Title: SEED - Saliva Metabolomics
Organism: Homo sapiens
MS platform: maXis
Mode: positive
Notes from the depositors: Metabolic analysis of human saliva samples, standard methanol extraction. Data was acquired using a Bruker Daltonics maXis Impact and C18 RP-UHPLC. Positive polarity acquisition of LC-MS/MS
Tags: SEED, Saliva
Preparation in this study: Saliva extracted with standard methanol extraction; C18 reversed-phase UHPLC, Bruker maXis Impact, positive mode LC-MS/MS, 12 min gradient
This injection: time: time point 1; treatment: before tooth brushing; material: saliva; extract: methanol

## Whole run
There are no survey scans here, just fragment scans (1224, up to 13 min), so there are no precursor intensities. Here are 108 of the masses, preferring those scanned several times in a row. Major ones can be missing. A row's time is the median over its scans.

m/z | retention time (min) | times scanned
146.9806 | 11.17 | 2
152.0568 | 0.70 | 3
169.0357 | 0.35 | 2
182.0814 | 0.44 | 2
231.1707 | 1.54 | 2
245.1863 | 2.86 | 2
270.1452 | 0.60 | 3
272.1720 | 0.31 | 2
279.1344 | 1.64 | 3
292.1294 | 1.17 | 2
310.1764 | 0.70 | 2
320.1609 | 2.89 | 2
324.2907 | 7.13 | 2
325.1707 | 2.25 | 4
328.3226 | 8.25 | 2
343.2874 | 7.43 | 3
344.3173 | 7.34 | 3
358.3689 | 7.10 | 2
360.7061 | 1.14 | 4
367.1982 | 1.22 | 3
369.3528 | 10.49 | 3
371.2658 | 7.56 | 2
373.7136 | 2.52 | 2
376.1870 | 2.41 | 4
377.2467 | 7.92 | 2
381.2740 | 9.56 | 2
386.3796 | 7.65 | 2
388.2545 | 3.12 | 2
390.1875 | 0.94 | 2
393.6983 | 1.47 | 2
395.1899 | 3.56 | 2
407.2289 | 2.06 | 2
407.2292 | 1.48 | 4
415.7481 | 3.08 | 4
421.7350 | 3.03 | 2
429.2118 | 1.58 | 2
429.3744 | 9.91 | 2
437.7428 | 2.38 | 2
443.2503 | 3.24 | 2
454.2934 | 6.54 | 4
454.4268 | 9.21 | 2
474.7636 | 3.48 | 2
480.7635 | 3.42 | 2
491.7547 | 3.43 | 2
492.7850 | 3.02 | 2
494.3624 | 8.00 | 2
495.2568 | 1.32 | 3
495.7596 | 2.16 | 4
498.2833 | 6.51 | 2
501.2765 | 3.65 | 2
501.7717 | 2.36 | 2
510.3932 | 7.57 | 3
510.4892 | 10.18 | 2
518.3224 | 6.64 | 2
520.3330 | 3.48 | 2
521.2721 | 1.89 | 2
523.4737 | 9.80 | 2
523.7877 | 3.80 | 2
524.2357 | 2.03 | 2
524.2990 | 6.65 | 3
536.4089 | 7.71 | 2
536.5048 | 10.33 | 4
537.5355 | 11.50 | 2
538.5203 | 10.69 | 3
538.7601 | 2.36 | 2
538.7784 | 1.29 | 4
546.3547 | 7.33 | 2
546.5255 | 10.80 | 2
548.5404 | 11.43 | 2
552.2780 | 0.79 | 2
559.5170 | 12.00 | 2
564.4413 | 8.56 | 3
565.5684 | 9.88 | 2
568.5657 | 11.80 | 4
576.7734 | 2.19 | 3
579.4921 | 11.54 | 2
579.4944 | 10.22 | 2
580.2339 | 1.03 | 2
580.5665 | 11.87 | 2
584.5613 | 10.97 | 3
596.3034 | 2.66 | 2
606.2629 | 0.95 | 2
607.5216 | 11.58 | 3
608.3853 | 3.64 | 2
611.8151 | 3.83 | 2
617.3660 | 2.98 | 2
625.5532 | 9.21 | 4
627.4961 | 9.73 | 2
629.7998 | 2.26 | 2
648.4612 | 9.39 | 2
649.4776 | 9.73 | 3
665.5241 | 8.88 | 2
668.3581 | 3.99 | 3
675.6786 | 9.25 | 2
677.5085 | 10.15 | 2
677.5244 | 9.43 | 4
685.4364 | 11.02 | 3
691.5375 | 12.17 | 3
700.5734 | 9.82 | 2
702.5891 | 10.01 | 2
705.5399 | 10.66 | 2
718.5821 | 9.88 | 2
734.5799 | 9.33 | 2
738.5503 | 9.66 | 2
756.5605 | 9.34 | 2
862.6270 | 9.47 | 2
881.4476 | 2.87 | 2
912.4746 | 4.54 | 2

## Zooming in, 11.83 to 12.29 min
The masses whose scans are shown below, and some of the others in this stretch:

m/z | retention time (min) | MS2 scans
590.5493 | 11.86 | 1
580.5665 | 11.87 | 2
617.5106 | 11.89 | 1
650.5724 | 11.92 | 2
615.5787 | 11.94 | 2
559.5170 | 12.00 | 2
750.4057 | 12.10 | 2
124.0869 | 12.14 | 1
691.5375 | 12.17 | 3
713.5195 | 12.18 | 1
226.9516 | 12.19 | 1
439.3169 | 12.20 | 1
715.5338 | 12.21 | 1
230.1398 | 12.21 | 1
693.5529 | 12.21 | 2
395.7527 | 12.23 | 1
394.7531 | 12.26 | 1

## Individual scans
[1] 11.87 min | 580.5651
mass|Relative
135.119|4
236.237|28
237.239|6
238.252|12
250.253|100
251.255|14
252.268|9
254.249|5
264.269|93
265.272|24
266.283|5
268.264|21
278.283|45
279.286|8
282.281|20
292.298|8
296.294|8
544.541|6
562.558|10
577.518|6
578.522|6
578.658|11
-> Lipid: Cer 37:1;O2 (C37H73NO3, [M+H]+). Only the total of carbons and double bonds is known.
Peak formulas, by exact mass:
  250.253 = C17H32N+
  252.268 = C17H34N+
  254.249 = C16H32NO+
  264.269 = C18H34N+
  268.264 = C17H34NO+
  282.281 = C18H36NO+
  296.294 = C19H38NO+
  562.558 = C37H72NO2+

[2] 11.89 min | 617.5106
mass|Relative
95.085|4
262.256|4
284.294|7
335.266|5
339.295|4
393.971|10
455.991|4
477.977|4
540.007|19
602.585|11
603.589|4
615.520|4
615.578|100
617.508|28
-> Likely inorganic or metal-containing ion. Confidence 0.80.

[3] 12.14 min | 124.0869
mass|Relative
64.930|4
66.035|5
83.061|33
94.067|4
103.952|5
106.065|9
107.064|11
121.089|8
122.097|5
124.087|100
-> Composition C6H10N3+; not identified further.

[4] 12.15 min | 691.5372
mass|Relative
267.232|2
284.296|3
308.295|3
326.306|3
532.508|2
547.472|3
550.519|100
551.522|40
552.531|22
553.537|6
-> Tentative composition C37H76N2O7P+. Confidence 0.59.
Peak formulas, by exact mass:
  550.519 = C35H68NO3+

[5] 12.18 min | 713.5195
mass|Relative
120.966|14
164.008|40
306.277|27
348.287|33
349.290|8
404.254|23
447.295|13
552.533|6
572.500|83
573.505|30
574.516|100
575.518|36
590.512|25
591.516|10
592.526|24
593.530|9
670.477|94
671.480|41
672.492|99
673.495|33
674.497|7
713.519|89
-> Tentative composition C37H75N2NaO7P+.

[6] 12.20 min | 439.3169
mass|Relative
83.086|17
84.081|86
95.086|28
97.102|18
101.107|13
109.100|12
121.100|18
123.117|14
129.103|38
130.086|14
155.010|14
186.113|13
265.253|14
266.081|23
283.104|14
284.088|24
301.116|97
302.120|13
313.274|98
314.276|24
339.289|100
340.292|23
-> Tentative composition C24H43N2O5+. The call may need more than this one scan. Confidence 0.69.
Peak formulas, by exact mass:
  83.086 = C6H11+
  84.081 = C5H10N+
  95.086 = C7H11+
  97.102 = C7H13+
  101.107 = C5H13N2+
  123.117 = C9H15+
  129.103 = C6H13N2O+
  130.086 = C6H12NO2+
  155.010 = C5H3N2O4+
  186.113 = C9H16NO3+
  265.253 = C18H33O+
  313.274 = C19H37O3+

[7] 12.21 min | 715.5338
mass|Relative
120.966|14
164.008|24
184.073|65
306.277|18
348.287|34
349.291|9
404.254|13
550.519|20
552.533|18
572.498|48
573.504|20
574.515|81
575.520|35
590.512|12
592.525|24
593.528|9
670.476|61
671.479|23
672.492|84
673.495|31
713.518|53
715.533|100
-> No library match. Formula: undetermined. Precursor loses C2H7N to 670.476, C2H8NO4P to 574.515.

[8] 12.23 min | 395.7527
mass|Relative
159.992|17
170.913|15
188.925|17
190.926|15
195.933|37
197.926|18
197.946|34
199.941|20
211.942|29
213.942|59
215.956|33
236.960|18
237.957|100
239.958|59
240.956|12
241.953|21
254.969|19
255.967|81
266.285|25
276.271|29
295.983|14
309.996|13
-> Likely inorganic or metal-containing ion. Confidence 0.65.

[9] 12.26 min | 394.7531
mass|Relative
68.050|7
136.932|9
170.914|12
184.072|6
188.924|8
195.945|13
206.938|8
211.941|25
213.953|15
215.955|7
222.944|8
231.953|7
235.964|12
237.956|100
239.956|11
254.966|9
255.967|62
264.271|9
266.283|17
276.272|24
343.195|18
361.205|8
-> Likely inorganic or metal-containing ion. Confidence 0.80.

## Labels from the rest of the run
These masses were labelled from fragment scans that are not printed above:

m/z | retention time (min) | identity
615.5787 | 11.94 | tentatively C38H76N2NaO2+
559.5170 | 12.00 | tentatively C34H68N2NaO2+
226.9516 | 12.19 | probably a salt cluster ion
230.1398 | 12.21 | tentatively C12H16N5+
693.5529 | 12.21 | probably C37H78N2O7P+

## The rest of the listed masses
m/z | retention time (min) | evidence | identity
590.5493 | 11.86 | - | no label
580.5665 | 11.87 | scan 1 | Cer 37:1;O2, C37H73NO3 [M+H]+
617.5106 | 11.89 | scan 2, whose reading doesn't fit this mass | no label
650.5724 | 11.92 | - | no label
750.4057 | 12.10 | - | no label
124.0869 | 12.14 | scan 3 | probably C6H10N3+
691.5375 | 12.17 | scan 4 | tentatively C37H76N2O7P+
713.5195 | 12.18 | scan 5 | tentatively C37H75N2NaO7P+
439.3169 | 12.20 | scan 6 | tentatively C24H43N2O5+
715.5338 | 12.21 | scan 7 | no label
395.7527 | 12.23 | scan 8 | probably an inorganic or metal-containing ion
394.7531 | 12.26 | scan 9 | probably an inorganic or metal-containing ion